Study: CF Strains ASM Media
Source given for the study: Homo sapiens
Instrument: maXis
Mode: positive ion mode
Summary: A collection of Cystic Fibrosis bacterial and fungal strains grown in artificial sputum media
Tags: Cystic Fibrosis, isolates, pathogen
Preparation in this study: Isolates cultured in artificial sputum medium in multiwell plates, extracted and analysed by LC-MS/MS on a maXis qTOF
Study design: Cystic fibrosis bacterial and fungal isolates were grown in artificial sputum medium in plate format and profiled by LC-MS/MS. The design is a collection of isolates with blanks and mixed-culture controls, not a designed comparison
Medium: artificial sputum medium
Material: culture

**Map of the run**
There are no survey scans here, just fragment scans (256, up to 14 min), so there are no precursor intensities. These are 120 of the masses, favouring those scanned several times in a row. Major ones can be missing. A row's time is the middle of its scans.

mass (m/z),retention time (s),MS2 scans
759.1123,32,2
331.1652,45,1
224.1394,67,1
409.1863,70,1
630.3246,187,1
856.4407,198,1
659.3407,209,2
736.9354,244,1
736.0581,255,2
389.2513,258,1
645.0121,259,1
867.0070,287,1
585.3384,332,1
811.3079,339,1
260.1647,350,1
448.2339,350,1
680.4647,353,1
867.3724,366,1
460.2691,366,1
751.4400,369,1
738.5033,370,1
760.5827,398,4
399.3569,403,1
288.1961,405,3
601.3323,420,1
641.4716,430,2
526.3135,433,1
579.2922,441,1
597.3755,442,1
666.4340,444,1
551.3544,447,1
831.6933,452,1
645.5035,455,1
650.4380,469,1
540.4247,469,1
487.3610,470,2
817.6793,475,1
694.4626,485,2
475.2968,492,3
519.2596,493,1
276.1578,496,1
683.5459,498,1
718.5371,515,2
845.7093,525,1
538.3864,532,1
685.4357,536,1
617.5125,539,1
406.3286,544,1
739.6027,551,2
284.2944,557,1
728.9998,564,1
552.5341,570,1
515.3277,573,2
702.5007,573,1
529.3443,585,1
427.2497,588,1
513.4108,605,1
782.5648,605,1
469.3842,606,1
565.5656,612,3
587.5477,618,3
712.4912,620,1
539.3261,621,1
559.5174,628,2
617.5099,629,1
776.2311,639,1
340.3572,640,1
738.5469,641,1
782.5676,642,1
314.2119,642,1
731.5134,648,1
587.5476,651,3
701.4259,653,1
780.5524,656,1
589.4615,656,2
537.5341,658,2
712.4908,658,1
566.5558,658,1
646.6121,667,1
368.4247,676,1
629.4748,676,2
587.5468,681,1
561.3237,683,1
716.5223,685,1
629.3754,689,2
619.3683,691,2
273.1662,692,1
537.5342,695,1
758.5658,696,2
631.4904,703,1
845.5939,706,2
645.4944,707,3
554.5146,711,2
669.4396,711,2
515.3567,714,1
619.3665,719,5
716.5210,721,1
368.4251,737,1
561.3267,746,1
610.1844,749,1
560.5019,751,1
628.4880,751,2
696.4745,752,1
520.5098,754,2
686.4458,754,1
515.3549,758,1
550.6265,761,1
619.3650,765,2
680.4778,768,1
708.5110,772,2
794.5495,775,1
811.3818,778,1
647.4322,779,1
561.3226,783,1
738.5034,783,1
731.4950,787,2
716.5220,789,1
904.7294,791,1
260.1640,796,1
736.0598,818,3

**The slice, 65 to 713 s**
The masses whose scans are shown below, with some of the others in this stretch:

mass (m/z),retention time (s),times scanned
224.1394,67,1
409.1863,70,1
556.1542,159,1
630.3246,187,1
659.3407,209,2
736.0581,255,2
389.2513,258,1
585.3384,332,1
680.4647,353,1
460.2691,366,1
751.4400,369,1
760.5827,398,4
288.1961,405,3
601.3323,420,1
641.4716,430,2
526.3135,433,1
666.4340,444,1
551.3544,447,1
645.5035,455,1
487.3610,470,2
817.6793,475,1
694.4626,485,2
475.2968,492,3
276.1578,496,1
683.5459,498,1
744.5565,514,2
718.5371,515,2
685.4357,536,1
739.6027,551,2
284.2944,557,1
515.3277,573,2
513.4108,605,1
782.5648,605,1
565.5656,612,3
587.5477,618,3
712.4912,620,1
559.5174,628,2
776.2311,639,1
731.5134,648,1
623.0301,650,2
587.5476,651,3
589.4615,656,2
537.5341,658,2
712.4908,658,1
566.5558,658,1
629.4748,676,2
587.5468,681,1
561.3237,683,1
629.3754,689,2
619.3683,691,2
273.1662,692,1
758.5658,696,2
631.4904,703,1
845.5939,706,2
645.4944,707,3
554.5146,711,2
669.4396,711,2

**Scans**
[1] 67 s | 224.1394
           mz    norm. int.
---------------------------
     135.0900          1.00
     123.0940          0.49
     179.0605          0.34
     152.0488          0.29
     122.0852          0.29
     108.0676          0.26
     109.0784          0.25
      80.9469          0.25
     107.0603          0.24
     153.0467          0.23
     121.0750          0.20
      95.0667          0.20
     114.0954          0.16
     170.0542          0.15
Best ion formula, uncertain: C11H18N3O2+. Much of the strong signal is not assigned to this ion.

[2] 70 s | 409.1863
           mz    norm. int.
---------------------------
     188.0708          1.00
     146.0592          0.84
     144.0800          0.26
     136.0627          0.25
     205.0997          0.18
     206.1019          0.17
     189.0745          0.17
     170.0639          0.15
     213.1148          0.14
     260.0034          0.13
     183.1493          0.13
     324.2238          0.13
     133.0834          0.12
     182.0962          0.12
Ion C22H25N4O4+, likely [M+H]+ of C22H24N4O4; structure open.
Annotated peaks:
144.0800 C10H10N+
146.0592 C9H8NO+
182.0962 C13H12N+
183.1493 C10H19N2O+
188.0708 C11H10NO2+
205.0997 C16H13+

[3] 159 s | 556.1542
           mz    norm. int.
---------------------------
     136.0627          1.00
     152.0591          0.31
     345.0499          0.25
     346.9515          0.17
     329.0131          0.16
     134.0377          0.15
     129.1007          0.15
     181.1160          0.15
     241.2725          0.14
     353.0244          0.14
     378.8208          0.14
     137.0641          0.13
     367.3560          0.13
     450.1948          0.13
Best ion formula, uncertain: C20H27N7O10P+. This scan alone may not settle the call.
Chance of each structure for C20H26N7O10P [M+H]+:
Cc1cn(C2CC(OP(=O)(O)OCC3OC(n4cnc5c(N)ncnc54)CC3O)C(CO)O2)c(=O)[nH]c1=O: 24%
Cc1cn(C2CC(O)C(COP(=O)(O)OCC3OC(n4cnc5c(N)ncnc54)CC3O)O2)c(=O)[nH]c1=O: 4%
Cc1cn(C2CC(O)C(COP(=O)(O)OC3CC(n4cnc5c(N)ncnc54)OC3CO)O2)c(=O)[nH]c1=O: 3%
none of these: 69%

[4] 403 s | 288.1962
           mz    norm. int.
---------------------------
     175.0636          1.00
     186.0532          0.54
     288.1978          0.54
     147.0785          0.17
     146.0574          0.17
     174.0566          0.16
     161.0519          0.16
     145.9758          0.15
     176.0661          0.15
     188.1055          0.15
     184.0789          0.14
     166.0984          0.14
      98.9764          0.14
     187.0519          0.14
The ion is C18H26NO2+. Much of the strong signal is not assigned to this ion.

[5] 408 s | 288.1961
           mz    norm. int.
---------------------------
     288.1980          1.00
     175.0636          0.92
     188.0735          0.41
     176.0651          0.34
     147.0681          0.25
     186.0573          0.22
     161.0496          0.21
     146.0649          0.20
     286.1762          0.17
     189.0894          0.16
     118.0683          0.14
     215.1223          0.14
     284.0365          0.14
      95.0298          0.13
The ion is C18H26NO2+. Much of the strong signal is not assigned to this ion.

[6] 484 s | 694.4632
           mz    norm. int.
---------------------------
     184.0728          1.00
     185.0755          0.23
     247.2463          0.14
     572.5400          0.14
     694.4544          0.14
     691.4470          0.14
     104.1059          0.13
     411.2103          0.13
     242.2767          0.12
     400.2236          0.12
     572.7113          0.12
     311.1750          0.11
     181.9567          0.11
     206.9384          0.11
Best ion formula, uncertain: C35H69NO10P+. This scan alone may not settle the call.
Chance of each structure for C35H69NO10P [M]+:
CCCCCCCCCCCC(=O)OC1C(COP(=O)(O)OCC[N+](C)(C)C)OC(OC)C1OC(=O)CCCCCCCCCCC: 11%
none of these: 89%
Annotated peaks:
104.1059 C5H14NO+
184.0728 C5H15NO4P+
311.1750 C17H28O3P+

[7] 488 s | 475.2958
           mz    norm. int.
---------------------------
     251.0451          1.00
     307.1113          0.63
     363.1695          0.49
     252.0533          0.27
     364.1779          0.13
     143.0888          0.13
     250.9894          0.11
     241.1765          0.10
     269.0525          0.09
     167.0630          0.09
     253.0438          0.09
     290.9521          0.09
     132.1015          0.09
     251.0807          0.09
Best ion formula, uncertain: C28H44O4P+.
Chance of each structure for C28H43O4P [M+H]+:
CC(C)(C)CC(C)(C)c1ccc(OP(=O)(O)Oc2ccc(C(C)(C)CC(C)(C)C)cc2)cc1: 18%
bis(4-tert-butylphenyl) 2-ethylhexyl phosphate, CCCCC(CC)COP(=O)(Oc1ccc(C(C)(C)C)cc1)Oc1ccc(C(C)(C)C)cc1: 10%
bis(2,4-ditert-butylphenyl) hydrogen phosphate, CC(C)(C)c1ccc(OP(=O)(O)Oc2ccc(C(C)(C)C)cc2C(C)(C)C)c(C(C)(C)C)c1: 5%
none of these: 67%
Annotated peaks:
251.0451 C12H12O4P+
307.1113 C16H20O4P+ (C12H24 lost)
363.1695 C20H28O4P+ (C8H16 lost)

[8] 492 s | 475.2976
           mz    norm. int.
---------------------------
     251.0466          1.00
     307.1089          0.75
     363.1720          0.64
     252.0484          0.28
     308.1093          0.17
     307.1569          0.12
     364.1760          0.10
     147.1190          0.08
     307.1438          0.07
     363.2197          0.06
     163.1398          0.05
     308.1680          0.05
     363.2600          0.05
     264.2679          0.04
Best ion formula, uncertain: C28H44O4P+. This scan alone may not settle the call.
Chance of each structure for C28H43O4P [M+H]+:
CC(C)(C)CC(C)(C)c1ccc(OP(=O)(O)Oc2ccc(C(C)(C)CC(C)(C)C)cc2)cc1: 16%
bis(4-tert-butylphenyl) 2-ethylhexyl phosphate, CCCCC(CC)COP(=O)(Oc1ccc(C(C)(C)C)cc1)Oc1ccc(C(C)(C)C)cc1: 10%
bis(2,4-ditert-butylphenyl) hydrogen phosphate, CC(C)(C)c1ccc(OP(=O)(O)Oc2ccc(C(C)(C)C)cc2C(C)(C)C)c(C(C)(C)C)c1: 5%
bis(4-octylphenyl) hydrogen phosphate, CCCCCCCCc1ccc(OP(=O)(O)Oc2ccc(CCCCCCCC)cc2)cc1: 3%
none of these: 66%
Annotated peaks:
251.0466 C12H12O4P+
307.1089 C16H20O4P+ (C12H24 lost)
307.1438 C17H24O3P+ (C11H20O lost)
363.1720 C20H28O4P+ (C8H16 lost)

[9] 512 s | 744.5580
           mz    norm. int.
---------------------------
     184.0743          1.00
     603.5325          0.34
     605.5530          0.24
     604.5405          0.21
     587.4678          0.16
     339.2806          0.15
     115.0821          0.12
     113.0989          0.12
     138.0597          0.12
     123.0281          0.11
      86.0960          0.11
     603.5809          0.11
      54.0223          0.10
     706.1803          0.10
Best ion formula, uncertain: C41H79NO8P+. Class: Glycerophospholipids.
Annotated peaks:
86.0960 C5H12N+
123.0281 C3H7O5+
603.5325 C39H71O4+ (C2H8NO4P lost)
604.5405 C35H75NO4P+ (C6H4O4 lost)
605.5530 C39H73O4+ (C2H6NO4P lost)

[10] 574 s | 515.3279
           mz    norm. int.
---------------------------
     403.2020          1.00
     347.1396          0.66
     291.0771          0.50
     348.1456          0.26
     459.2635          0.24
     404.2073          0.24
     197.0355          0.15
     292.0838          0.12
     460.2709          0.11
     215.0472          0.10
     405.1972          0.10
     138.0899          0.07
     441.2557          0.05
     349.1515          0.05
Ion C31H48O4P+, likely [M+H]+ of C31H47O4P; structure open.
Chance of each structure for C31H47O4P [M+H]+:
CC(=O)CP(=O)(Oc1ccc(C(C)(C)C)cc1C(C)(C)C)Oc1ccc(C(C)(C)C)cc1C(C)(C)C (in silico): 6%
CC(C)(C)c1cc2c(c(C(C)(C)C)c1)OP(=O)(O)Oc1c(cc(C(C)(C)C)cc1C(C)(C)C)CCC2: 6%
none of these: 88%
Annotated peaks:
197.0355 C9H10O3P+
215.0472 C9H12O4P+
291.0771 C15H16O4P+
347.1396 C19H24O4P+ (C12H24 lost)
403.2020 C23H32O4P+ (C8H16 lost)
441.2557 C27H38O3P+ (C4H10O lost)
459.2635 C27H40O4P+ (C4H8 lost)

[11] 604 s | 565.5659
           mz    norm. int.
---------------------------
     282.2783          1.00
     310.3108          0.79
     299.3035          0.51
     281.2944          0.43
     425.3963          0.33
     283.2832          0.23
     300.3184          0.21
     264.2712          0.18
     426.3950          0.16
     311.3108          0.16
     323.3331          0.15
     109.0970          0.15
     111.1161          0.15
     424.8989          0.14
The ion is C36H73N2O2+. This scan alone may not settle the call.

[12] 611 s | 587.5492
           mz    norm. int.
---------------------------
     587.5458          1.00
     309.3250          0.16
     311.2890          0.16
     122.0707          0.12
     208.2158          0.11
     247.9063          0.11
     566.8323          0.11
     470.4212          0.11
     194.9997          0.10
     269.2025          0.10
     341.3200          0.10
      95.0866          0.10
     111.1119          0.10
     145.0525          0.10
The ion is C36H72N2NaO2+. Another ion of the same compound would help confirm this.

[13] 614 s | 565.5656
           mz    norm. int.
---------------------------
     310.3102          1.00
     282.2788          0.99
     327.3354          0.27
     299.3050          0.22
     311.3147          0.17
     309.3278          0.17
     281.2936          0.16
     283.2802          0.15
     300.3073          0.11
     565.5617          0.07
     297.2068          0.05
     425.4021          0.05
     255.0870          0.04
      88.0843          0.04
Likely N-[2-(hexadecanoylamino)ethyl]octadecanamide, CCCCCCCCCCCCCCCCCC(=O)NCCNC(=O)CCCCCCCCCCCCCCC or a close isomer (C36H72N2O2, [M+H]+).
Annotated peaks:
281.2936 C18H37N2+
282.2788 C18H36NO+
299.3050 C18H39N2O+
309.3278 C20H41N2+
310.3102 C20H40NO+
327.3354 C20H43N2O+
565.5617 C36H73N2O2+ precursor

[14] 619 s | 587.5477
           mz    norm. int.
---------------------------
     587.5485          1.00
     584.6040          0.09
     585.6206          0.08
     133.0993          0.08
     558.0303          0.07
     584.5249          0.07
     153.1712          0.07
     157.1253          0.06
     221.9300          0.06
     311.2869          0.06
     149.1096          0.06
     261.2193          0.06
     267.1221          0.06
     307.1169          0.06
The ion is C36H72N2NaO2+. Another ion of the same compound would help confirm this.

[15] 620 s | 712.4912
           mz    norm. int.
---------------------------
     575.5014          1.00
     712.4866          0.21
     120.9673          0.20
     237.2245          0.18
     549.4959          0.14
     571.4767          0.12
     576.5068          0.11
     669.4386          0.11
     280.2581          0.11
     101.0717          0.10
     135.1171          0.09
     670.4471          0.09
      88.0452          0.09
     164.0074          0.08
Best ion formula, uncertain: C39H71NO8P+. Class: Glycerophospholipids.
Annotated peaks:
120.9673 C2H2O4P+
135.1171 C10H15+
571.4767 C37H63O4+ (C2H8NO4P lost)
575.5014 C37H67O4+ (C2H4NO4P lost)
670.4471 C36H65NO8P+ (C3H6 lost)
712.4866 C39H71NO8P+ precursor

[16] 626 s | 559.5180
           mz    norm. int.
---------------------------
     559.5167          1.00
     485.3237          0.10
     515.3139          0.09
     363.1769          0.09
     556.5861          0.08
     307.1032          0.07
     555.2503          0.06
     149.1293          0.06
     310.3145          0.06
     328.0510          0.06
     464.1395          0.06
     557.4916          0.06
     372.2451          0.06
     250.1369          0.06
The ion is C34H68N2NaO2+. Another ion of the same compound would help confirm this.

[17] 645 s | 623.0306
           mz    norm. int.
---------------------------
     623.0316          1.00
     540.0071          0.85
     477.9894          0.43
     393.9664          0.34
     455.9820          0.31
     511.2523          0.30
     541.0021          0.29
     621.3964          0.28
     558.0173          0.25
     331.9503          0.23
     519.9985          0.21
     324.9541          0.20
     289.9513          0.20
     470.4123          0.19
Not annotated.

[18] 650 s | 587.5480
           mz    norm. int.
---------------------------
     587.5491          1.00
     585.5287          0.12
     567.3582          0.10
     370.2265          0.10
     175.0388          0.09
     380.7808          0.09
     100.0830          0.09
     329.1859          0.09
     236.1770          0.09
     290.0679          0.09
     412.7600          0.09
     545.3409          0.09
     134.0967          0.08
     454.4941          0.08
The ion is C36H72N2NaO2+. Another ion of the same compound would help confirm this.

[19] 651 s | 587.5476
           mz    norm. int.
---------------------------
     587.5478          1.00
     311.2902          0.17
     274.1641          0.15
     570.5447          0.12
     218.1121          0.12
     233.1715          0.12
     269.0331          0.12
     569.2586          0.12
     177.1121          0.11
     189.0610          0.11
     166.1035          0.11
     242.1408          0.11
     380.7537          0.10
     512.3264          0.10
Best ion formula, uncertain: C36H72N2NaO2+. Another ion of the same compound would help confirm this.

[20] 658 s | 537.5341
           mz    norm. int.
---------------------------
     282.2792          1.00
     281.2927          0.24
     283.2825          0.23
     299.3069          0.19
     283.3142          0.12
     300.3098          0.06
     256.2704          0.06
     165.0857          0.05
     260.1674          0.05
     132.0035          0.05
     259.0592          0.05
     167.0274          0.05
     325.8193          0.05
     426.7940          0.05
Best ion formula, uncertain: C34H69N2O2+.
Chance of each structure for C34H68N2O2 [M+H]+:
N-[2-(hexadecanoylamino)ethyl]hexadecanamide, CCCCCCCCCCCCCCCC(=O)NCCNC(=O)CCCCCCCCCCCCCCC: 29%
none of these: 71%
Annotated peaks:
282.2792 C18H36NO+
299.3069 C18H39N2O+

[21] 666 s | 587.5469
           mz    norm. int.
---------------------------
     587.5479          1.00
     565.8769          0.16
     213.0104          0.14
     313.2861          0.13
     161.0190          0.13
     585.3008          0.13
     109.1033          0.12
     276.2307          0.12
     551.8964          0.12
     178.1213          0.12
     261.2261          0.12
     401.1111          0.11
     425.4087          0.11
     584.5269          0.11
Best ion formula, uncertain: C36H72N2NaO2+. Another ion of the same compound would help confirm this.

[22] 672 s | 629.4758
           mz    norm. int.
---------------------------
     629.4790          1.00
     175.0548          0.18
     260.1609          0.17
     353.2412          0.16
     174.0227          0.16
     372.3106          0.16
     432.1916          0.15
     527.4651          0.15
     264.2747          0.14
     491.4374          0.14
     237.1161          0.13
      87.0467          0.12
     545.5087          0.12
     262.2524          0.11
Best ion formula, uncertain: C37H66NaO6+. This scan alone may not settle the call. Much of the strong signal is not assigned to this ion.

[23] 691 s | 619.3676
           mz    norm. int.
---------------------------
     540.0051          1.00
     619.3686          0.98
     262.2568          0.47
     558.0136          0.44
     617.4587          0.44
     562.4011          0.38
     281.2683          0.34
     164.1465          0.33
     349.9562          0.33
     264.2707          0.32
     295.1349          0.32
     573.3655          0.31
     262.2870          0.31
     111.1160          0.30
Mass differences fit CH2O2 to 573.3655. Low-mass fragments fit 111.1160 C8H15+.

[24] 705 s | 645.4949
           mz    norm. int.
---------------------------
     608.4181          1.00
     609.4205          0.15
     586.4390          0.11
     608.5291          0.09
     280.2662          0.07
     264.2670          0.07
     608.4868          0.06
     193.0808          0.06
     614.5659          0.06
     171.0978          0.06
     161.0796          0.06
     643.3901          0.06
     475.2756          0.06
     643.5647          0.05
Best ion formula, uncertain: C35H70N2O6P+. This scan alone may not settle the call. Much of the strong signal is not assigned to this ion.

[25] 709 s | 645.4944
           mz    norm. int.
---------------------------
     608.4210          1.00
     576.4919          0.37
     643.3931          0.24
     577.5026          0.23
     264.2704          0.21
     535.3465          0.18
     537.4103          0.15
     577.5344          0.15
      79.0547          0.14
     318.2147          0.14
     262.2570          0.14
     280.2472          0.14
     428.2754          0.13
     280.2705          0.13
Best ion formula, uncertain: C35H70N2O6P+. This scan alone may not settle the call. Much of the strong signal is not assigned to this ion.

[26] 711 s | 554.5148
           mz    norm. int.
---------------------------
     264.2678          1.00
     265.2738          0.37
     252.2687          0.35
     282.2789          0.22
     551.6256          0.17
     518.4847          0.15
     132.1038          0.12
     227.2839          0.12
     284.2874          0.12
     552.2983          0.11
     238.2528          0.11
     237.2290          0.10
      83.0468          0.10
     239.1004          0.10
Probably Cer 34:1;O3, C34H67NO4, as [M+H]+.
Annotated peaks:
238.2528 C16H32N+
252.2687 C17H34N+
264.2678 C18H34N+
282.2789 C18H36NO+

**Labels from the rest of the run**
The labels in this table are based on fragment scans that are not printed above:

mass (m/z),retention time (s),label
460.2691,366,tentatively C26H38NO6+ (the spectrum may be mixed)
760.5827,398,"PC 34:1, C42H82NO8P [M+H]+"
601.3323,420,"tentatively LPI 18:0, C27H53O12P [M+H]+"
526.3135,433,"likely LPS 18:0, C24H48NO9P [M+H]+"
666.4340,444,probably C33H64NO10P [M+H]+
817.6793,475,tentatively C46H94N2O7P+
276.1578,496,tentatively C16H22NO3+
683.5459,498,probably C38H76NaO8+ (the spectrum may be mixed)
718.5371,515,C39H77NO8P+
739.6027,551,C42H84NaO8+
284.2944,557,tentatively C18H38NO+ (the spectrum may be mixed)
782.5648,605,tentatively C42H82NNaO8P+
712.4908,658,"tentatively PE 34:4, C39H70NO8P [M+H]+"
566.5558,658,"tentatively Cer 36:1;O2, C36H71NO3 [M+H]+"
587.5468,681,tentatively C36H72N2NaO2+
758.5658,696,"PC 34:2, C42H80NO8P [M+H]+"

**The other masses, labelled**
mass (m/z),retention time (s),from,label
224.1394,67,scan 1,tentatively C11H18N3O2+ (the spectrum may be mixed)
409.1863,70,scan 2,probably C22H24N4O4 [M+H]+
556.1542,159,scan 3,tentatively C20H27N7O10P+
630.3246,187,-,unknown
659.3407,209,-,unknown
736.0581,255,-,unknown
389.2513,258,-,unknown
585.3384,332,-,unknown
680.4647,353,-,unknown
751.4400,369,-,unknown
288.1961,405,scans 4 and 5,probably C18H26NO2+ (the spectrum may be mixed)
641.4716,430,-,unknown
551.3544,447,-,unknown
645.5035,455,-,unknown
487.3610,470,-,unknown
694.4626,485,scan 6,tentatively C35H69NO10P+
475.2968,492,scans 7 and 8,tentatively C28H44O4P+
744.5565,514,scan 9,tentatively C41H79NO8P+
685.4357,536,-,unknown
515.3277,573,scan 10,probably C31H47O4P [M+H]+
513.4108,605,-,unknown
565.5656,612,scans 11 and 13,"likely N-[2-(hexadecanoylamino)ethyl]octadecanamide or an isomer, C36H72N2O2 [M+H]+, usually a lab contaminant"
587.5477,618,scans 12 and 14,probably C36H72N2NaO2+
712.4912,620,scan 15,tentatively C39H71NO8P+
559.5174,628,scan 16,probably C34H68N2NaO2+
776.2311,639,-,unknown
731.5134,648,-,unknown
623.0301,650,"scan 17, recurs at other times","unknown (perhaps background, or a peak's tail)"
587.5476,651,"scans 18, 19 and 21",probably C36H72N2NaO2+
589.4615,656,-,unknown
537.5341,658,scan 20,tentatively C34H69N2O2+
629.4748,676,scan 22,tentatively C37H66NaO6+ (the spectrum may be mixed)
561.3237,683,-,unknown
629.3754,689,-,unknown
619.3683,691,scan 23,unknown
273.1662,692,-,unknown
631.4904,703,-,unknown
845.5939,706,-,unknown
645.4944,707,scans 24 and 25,tentatively C35H70N2O6P+ (the spectrum may be mixed)
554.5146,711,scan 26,"likely Cer 34:1;O3, C34H67NO4 [M+H]+"
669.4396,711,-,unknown